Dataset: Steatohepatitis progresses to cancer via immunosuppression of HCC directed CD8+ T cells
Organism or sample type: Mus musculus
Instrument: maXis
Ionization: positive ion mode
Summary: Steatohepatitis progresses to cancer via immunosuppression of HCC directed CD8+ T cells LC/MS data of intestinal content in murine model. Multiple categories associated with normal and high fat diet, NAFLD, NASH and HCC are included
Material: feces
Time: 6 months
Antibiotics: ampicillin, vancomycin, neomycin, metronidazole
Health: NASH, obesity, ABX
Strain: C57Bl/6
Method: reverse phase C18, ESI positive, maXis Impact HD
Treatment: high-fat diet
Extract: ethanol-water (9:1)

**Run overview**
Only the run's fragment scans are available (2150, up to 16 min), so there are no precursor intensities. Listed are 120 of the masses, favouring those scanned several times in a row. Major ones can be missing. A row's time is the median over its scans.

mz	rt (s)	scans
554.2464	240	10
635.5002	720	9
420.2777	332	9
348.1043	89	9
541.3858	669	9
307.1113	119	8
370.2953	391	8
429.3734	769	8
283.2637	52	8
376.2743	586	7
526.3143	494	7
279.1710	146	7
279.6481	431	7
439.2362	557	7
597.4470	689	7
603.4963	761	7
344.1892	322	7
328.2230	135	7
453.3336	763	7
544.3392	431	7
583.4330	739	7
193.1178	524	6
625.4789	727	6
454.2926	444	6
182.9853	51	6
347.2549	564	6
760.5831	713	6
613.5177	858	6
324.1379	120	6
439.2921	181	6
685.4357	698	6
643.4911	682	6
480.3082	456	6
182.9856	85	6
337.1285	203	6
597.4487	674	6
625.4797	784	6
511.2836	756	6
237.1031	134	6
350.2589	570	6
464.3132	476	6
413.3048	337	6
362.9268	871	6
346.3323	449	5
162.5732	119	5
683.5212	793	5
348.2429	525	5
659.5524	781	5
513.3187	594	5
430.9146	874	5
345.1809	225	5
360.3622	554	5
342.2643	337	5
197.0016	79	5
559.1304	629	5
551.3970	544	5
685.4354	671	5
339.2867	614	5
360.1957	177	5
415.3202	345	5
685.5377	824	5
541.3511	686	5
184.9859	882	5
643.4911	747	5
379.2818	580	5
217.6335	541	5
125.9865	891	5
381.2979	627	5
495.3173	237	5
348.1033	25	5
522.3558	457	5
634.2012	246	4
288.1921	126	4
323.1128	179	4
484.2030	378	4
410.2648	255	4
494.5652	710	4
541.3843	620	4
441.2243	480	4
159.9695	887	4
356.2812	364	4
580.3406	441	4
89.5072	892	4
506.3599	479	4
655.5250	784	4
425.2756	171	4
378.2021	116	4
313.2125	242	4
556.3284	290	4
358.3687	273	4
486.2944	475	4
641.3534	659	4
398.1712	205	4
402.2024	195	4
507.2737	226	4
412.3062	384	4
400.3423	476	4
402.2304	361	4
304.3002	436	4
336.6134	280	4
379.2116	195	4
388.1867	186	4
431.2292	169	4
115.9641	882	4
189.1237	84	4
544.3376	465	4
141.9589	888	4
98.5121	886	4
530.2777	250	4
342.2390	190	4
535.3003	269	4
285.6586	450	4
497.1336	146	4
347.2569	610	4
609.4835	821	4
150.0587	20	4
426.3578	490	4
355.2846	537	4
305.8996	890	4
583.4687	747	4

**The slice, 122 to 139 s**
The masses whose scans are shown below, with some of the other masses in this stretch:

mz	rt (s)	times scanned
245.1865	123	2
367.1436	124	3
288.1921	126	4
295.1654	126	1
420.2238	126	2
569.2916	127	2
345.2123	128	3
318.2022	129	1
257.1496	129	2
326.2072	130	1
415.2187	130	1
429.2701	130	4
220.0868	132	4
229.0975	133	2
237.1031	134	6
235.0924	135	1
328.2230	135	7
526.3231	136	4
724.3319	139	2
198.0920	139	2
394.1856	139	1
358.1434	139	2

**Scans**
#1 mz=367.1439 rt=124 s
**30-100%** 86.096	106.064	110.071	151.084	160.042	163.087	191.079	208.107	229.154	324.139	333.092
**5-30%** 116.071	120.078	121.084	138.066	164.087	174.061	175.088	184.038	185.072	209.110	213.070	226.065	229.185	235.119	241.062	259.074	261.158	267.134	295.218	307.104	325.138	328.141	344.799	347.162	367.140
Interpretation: Tentatively Ampicillin, CC1(C)SC2C(NC(=O)C(N)c3ccccc3)C(=O)N2C1C(=O)O or a related isomer (C16H19N3O4S, [M+NH4]+).
Fragment ions: 367.140 precursor; 324.139 C15H22N3O3S+ (loss of HNCO); 267.134 C13H19N2O4+ (loss of C3H4N2S); 235.119 C11H15N4O2+ (loss of C5H8O2S); 226.065 C9H12N3O2S+ (loss of C7H11NO2); 213.070 C9H13N2O2S+ (loss of C7H10N2O2); 208.107 C10H14N3O2+ (loss of C6H9NO2S); 175.088 C7H15N2OS+ (loss of C9H8N2O3); 163.087 C9H11N2O+; 160.042 C6H10NO2S+; 138.066 C6H8N3O+; 116.071 C5H10NO2+; 110.071 C5H8N3+; 106.064 C7H8N+; 86.096 C5H12N+

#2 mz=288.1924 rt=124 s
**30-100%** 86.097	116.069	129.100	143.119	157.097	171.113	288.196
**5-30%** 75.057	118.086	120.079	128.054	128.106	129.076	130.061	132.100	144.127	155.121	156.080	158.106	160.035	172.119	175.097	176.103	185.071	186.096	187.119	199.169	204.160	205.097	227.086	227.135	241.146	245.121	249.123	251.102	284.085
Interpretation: By mass alone: 118.086 C5H12NO2+, 86.097 C5H12N+. Commonly read as 86.097 (leucine or isoleucine immonium), though other structures fit. Tentative formulas, best first: C13H26N3O4+ 0.21. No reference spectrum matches.

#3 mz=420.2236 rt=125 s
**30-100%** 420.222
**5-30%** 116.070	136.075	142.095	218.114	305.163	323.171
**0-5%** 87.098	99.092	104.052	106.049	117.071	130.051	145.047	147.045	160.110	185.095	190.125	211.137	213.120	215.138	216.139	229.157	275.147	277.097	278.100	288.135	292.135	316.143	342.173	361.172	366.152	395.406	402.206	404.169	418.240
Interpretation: Likely formula C20H29N5O5 ([M+H]+, ion C20H30N5O5+). A better scan would help confirm this.
Chance of each structure for C20H29N5O5 [M+H]+: NC(N)=NCCCCC(=O)NC(Cc1ccc(O)cc1)C(=O)N1CCCC1C(=O)O (in silico): 0.16; something else: 0.84
Fragment ions: 420.222 precursor; 323.171 C15H23N4O4+ (loss of C5H7NO); 316.143 C15H18N5O3+ (loss of C5H12O2); 288.135 C15H18N3O3+ (loss of C5H12N2O2); 278.100 C14H16NO5+ (loss of C6H14N4); 277.097 C17H13N2O2+; 218.114 C8H16N3O4+; 216.139 C14H18NO+; 215.138 C10H19N2O3+; 213.120 C5H17N4O5+; 185.095 C13H13O+; 147.045 C9H7O2+; 136.075 C8H10NO+; 130.051 C5H8NO3+; 116.070 C5H10NO2+; 106.049 C3H8NO3+; 99.092 C5H11N2+

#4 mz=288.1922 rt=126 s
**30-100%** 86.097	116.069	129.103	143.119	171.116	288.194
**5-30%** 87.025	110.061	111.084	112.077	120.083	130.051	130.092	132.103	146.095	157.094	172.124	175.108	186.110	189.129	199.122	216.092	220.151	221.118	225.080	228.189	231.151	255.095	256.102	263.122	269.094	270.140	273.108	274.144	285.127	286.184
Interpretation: Best ion formula, uncertain: C13H26N3O4+.
Chance of each structure for C13H25N3O4 [M+H]+: Gly-Ile-Val, CCC(C)C(NC(=O)CN)C(=O)NC(C(=O)O)C(C)C: 0.15; Gly-Leu-Val, CC(C)CC(NC(=O)CN)C(=O)NC(C(=O)O)C(C)C: 0.04; Ile-Gly-Val, CCC(C)C(N)C(=O)NCC(=O)NC(C(=O)O)C(C)C: 0.04; something else: 0.77
Fragment ions: 288.194 precursor; 199.122 C13H15N2+; 175.108 C7H15N2O3+ (loss of C6H11NO); 146.095 C10H12N+; 143.119 C7H15N2O+ (loss of C6H11NO3); 132.103 C6H14NO2+ (loss of C7H12N2O2); 130.051 C5H8NO3+ (loss of C8H18N2O); 129.103 C6H13N2O+ (loss of C7H13NO3); 116.069 C5H10NO2+ (loss of C8H16N2O2); 112.077 C6H10NO+ (loss of C7H16N2O3); 110.061 C6H8NO+ (loss of C7H18N2O3); 86.097 C5H12N+

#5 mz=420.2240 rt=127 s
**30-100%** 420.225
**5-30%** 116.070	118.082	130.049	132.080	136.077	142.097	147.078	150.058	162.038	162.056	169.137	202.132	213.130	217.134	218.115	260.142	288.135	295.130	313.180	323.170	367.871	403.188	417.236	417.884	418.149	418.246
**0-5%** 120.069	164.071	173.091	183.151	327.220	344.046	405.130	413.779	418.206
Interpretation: Likely formula C20H29N5O5 ([M+H]+, ion C20H30N5O5+). Class: Carboxylic acids and derivatives. A better scan would help confirm this.
Chance of each structure for C20H29N5O5 [M+H]+: NC(N)=NCCCCC(=O)NC(Cc1ccc(O)cc1)C(=O)N1CCCC1C(=O)O (in silico): 0.19; something else: 0.81
Fragment ions: 420.225 precursor; 327.220 C19H27N4O+ (loss of CH3NO4); 323.170 C15H23N4O4+ (loss of C5H7NO); 288.135 C15H18N3O3+ (loss of C5H12N2O2); 217.134 C13H17N2O+; 183.151 C10H19N2O+; 164.071 C9H10NO2+; 162.056 C9H8NO2+; 147.078 C5H11N2O3+; 142.097 C6H12N3O+; 136.077 C8H10NO+; 132.080 C9H10N+; 130.049 C5H8NO3+; 116.070 C5H10NO2+

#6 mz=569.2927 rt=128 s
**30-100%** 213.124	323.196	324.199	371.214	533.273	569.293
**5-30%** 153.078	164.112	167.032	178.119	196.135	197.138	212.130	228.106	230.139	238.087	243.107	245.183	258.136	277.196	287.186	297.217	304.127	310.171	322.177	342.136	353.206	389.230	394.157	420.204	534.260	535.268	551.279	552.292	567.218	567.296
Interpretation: Neutral losses: H2O to 551.279, 2 H2O to 533.273, C6H12O6 to 389.230, C12H20O10 to 245.183. No confident formula. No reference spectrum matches.

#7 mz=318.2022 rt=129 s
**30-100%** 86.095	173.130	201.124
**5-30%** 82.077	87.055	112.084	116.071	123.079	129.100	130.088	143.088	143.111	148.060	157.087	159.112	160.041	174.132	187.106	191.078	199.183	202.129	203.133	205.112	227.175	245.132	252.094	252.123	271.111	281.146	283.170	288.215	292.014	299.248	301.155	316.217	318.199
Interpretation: Likely formula C14H27N3O5 ([M+H]+, ion C14H28N3O5+). Class: Carboxylic acids and derivatives.
Fragment ions: 318.199 precursor; 227.175 C12H23N2O2+ (loss of C2H5NO3); 201.124 C9H17N2O3+ (loss of C5H11NO2); 187.106 C8H15N2O3+ (loss of C6H13NO2); 173.130 C8H17N2O2+ (loss of C6H11NO3); 160.041 C9H6NO2+; 159.112 C7H15N2O2+ (loss of C7H13NO3); 157.087 C8H13O3+ (loss of C6H15N3O2); 148.060 C5H10NO4+ (loss of C9H18N2O); 116.071 C5H10NO2+; 87.055 C3H7N2O+; 86.095 C5H12N+

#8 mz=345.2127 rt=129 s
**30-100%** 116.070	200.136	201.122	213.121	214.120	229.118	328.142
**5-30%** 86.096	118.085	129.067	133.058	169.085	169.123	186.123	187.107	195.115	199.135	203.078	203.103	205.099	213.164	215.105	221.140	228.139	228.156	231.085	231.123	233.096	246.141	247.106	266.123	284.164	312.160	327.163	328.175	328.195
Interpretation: Likely formula C15H28N4O5 ([M+H]+, ion C15H29N4O5+). A better scan would help confirm this.
Chance of each structure for C15H28N4O5 [M+H]+: Ile-Asn-Val, CCC(C)C(N)C(=O)NC(CC(N)=O)C(=O)NC(C(=O)O)C(C)C: 0.12; Leu-Asn-Val, CC(C)CC(N)C(=O)NC(CC(N)=O)C(=O)NC(C(=O)O)C(C)C: 0.07; something else: 0.81
Fragment ions: 247.106 C8H15N4O5+ (loss of C7H14); 229.118 C10H17N2O4+ (loss of C5H12N2O); 213.121 C5H17N4O5+ (loss of C10H12); 203.103 C8H15N2O4+ (loss of C7H14N2O); 203.078 C6H11N4O4+ (loss of C9H18O); 201.122 C9H17N2O3+ (loss of C6H12N2O2); 187.107 C8H15N2O3+ (loss of C7H14N2O2); 186.123 C8H16N3O2+ (loss of C7H13NO3); 169.123 C10H17O2+ (loss of C5H12N4O3); 169.085 C9H13O3+ (loss of C6H16N4O2); 129.067 C5H9N2O2+; 116.070 C5H10NO2+; 86.096 C5H12N+

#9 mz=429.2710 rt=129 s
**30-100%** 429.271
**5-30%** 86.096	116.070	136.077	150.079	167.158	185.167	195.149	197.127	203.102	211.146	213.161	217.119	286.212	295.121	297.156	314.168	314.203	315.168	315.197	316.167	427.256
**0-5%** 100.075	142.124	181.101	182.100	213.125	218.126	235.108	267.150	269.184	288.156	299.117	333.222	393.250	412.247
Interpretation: Likely formula C20H36N4O6 ([M+H]+, ion C20H37N4O6+). A better scan would help confirm this.
Fragment ions: 429.271 precursor; 412.247 C20H34N3O6+ (loss of NH3); 393.250 C20H33N4O4+ (loss of 2 H2O); 316.167 C17H22N3O3+; 314.168 C14H24N3O5+ (loss of C6H13NO); 297.156 C13H21N4O4+ (loss of C7H16O2); 288.156 C12H22N3O5+ (loss of C8H15NO); 286.212 C14H28N3O3+ (loss of C6H9NO3); 267.150 C17H19N2O+; 235.108 C12H15N2O3+; 217.119 C9H17N2O4+; 213.161 C11H21N2O2+; 213.125 C10H17N2O3+; 211.146 C11H19N2O2+; 203.102 C8H15N2O4+; 197.127 C10H17N2O2+; 195.149 C11H19N2O+; 185.167 C10H21N2O+; 181.101 C14H13+; 142.124 C8H16NO+; 136.077 C8H10NO+; 116.070 C5H10NO2+; 100.075 C5H10NO+; 86.096 C5H12N+

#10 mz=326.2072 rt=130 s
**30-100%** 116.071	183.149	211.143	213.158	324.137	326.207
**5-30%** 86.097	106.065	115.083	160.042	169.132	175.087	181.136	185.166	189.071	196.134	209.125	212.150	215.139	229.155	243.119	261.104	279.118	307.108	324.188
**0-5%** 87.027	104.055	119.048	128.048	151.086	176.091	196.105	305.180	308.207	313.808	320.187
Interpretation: Likely formula C16H27N3O4 ([M+H]+, ion C16H28N3O4+).
Chance of each structure for C16H27N3O4 [M+H]+: Pro-Ile-Pro, CCC(C)C(NC(=O)C1CCCN1)C(=O)N1CCCC1C(=O)O: 0.21; Pro-Leu-Pro, CC(C)CC(NC(=O)C1CCCN1)C(=O)N1CCCC1C(=O)O: 0.11; Ile-Pro-Pro, CCC(C)C(N)C(=O)N1CCCC1C(=O)N1CCCC1C(=O)O: 0.07; something else: 0.61
Fragment ions: 326.207 precursor; 229.155 C11H21N2O3+ (loss of C5H7NO); 215.139 C10H19N2O3+ (loss of C6H9NO); 213.158 C11H21N2O2+ (loss of C5H7NO2); 211.143 C11H19N2O2+ (loss of C5H9NO2); 196.134 C11H18NO2+ (loss of C5H10N2O2); 185.166 C10H21N2O+ (loss of C6H7NO3); 183.149 C10H19N2O+ (loss of C6H9NO3); 176.091 C7H14NO4+ (loss of C9H14N2); 175.087 C10H11N2O+; 169.132 C9H17N2O+ (loss of C7H11NO3); 151.086 C8H11N2O+ (loss of C8H17NO3); 128.048 C9H6N+; 116.071 C5H10NO2+; 106.065 C7H8N+; 86.097 C5H12N+

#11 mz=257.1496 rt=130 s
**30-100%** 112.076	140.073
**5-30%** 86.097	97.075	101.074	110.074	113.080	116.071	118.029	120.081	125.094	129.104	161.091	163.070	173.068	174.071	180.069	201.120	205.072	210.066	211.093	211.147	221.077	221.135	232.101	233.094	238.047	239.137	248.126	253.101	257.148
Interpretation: Best ion formula, uncertain: C12H21N2O4+. A better scan would help confirm this.

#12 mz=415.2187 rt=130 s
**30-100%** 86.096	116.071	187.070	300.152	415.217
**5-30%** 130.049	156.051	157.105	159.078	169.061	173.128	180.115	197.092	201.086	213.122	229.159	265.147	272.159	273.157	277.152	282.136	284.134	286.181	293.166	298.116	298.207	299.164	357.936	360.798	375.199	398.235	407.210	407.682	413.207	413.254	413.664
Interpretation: Likely formula C18H30N4O7 ([M+H]+, ion C18H31N4O7+). Class: Polypeptides. A better scan would help confirm this.
Fragment ions: 415.217 precursor; 300.152 C13H22N3O5+ (loss of C5H9NO2); 273.157 C11H21N4O4+ (loss of C7H10O3); 272.159 C12H22N3O4+ (loss of C6H9NO3); 265.147 C16H17N4+; 229.159 C16H21O+ (loss of C2H10N4O6); 213.122 C10H17N2O3+; 201.086 C8H13N2O4+; 197.092 C9H13N2O3+; 187.070 C7H11N2O4+; 173.128 C8H17N2O2+; 169.061 C7H9N2O3+; 159.078 C6H11N2O3+; 156.051 C3H10NO6+; 130.049 C5H8NO3+; 116.071 C5H10NO2+; 86.096 C5H12N+

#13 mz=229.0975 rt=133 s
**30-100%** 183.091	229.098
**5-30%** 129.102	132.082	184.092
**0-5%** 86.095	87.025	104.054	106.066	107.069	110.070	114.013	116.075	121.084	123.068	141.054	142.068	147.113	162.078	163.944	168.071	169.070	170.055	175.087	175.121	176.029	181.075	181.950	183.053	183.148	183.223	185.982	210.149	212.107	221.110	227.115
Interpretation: Tentatively CC1=NC(C(=O)O)Cc2c1[nH]c1ccccc21 (C13H12N2O2, [M+H]+). A better scan would help confirm this.
Chance of each structure for C13H12N2O2 [M+H]+: CC1=NC(C(=O)O)Cc2c1[nH]c1ccccc21: 0.67; something else: 0.33
Fragment ions: 229.098 precursor; 183.091 C12H11N2+ (loss of CH2O2); 181.075 C12H9N2+ (loss of CH4O2); 175.087 C10H11N2O+ (loss of C3H2O); 132.082 C9H10N+ (loss of C4H3NO2); 106.066 C7H8N+ (loss of C6H5NO2)

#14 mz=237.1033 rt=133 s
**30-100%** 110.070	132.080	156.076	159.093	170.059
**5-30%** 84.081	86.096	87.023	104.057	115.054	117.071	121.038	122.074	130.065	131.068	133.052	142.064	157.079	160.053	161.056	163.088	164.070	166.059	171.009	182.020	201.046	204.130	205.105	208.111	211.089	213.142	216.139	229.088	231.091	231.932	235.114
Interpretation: By mass alone: 130.065 C9H8N+, 86.096 C5H12N+, 84.081 C5H10N+. Commonly read as 130.065 (indole methylene), 86.096 (leucine or isoleucine immonium), though other structures fit. No confident formula. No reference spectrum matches.

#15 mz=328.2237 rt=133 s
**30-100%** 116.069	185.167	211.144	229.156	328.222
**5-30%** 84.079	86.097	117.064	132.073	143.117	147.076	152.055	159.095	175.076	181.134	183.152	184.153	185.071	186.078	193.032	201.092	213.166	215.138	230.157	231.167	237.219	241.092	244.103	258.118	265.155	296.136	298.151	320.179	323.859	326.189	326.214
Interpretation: Best ion formula, uncertain: C16H30N3O4+.
Chance of each structure for C16H29N3O4 [M+H]+: Ile-Val-Pro, CCC(C)C(N)C(=O)NC(C(=O)N1CCCC1C(=O)O)C(C)C: 0.14; Val-Ile-Pro, CCC(C)C(NC(=O)C(N)C(C)C)C(=O)N1CCCC1C(=O)O: 0.11; Leu-Val-Pro, CC(C)CC(N)C(=O)NC(C(=O)N1CCCC1C(=O)O)C(C)C: 0.08; Val-Leu-Pro, CC(C)CC(NC(=O)C(N)C(C)C)C(=O)N1CCCC1C(=O)O: 0.07; something else: 0.60
Fragment ions: 328.222 precursor; 265.155 C14H21N2O3+; 229.156 C11H21N2O3+ (loss of C5H9NO); 215.138 C10H19N2O3+ (loss of C6H11NO); 211.144 C11H19N2O2+ (loss of C5H11NO2); 185.167 C10H21N2O+ (loss of C6H9NO3); 181.134 C10H17N2O+ (loss of C6H13NO3); 175.076 C11H11O2+; 147.076 C5H11N2O3+ (loss of C11H19NO); 143.117 C7H15N2O+ (loss of C9H15NO3); 116.069 C5H10NO2+; 86.097 C5H12N+

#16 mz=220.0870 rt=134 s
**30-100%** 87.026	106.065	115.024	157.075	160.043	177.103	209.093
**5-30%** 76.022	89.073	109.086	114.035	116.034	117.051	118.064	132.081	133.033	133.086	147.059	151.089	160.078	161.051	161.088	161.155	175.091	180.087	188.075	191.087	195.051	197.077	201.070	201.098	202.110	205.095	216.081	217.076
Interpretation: No confident formula. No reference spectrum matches.

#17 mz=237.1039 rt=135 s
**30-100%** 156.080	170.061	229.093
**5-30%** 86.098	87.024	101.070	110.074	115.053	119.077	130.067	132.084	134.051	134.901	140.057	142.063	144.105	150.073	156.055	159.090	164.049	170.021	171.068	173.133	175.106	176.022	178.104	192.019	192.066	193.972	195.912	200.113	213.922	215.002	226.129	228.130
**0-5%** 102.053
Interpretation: By mass alone: 101.070 C4H9N2O+, 86.098 C5H12N+. No confident formula. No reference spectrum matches.

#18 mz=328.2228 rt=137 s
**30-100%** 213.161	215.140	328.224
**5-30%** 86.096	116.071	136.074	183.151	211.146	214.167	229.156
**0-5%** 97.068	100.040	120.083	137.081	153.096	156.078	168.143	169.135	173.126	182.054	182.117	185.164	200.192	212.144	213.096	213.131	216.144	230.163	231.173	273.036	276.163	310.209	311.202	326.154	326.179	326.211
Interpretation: Tentatively Ile-Pro-Val, CCC(C)C(N)C(=O)N1CCCC1C(=O)NC(C(=O)O)C(C)C or a related isomer (C16H29N3O4, [M+H]+).
Chance of each structure for C16H29N3O4 [M+H]+: Ile-Pro-Val, CCC(C)C(N)C(=O)N1CCCC1C(=O)NC(C(=O)O)C(C)C: 0.14; Leu-Pro-Val, CC(C)CC(N)C(=O)N1CCCC1C(=O)NC(C(=O)O)C(C)C: 0.06; Leu-Val-Pro, CC(C)CC(N)C(=O)NC(C(=O)N1CCCC1C(=O)O)C(C)C: 0.03; something else: 0.77
Fragment ions: 328.224 precursor; 230.163 C14H20N3+; 229.156 C11H21N2O3+ (loss of C5H9NO); 215.140 C10H19N2O3+ (loss of C6H11NO); 213.161 C11H21N2O2+ (loss of C5H9NO2); 212.144 C15H18N+; 211.146 C11H19N2O2+ (loss of C5H11NO2); 185.164 C10H21N2O+ (loss of C6H9NO3); 183.151 C10H19N2O+ (loss of C6H11NO3); 182.117 C10H16NO2+ (loss of C6H14N2O2); 169.135 C9H17N2O+ (loss of C7H13NO3); 137.081 C5H13O4+ (loss of C11H17N3); 116.071 C5H10NO2+; 86.096 C5H12N+

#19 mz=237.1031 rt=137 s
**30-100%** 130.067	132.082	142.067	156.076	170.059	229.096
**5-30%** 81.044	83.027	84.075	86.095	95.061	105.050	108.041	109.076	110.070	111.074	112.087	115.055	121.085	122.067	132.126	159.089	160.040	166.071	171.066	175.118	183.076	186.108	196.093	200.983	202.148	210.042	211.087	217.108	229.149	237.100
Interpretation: By mass alone: 115.055 C9H7+, 95.061 C5H7N2+, 86.095 C5H12N+. No confident formula. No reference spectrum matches.

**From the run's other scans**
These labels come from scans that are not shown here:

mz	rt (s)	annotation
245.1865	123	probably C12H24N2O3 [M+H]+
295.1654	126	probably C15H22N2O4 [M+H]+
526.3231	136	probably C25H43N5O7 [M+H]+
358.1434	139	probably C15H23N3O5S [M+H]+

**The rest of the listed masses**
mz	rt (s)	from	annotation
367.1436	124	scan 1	tentatively Ampicillin or an isomer, C16H19N3O4S [M+NH4]+
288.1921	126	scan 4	tentatively C13H26N3O4+
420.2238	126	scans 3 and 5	probably C20H29N5O5 [M+H]+
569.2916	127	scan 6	unassigned
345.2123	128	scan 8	probably C15H28N4O5 [M+H]+
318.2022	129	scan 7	probably C14H27N3O5 [M+H]+
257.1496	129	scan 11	tentatively C12H21N2O4+
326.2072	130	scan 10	probably C16H27N3O4 [M+H]+
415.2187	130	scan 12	probably C18H30N4O7 [M+H]+
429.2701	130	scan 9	probably C20H36N4O6 [M+H]+
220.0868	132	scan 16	unassigned
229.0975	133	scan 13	tentatively CC1=NC(C(=O)O)Cc2c1[nH]c1ccccc21, C13H12N2O2 [M+H]+
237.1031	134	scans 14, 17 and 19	unassigned
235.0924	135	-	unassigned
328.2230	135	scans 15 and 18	tentatively Ile-Pro-Val or an isomer, C16H29N3O4 [M+H]+
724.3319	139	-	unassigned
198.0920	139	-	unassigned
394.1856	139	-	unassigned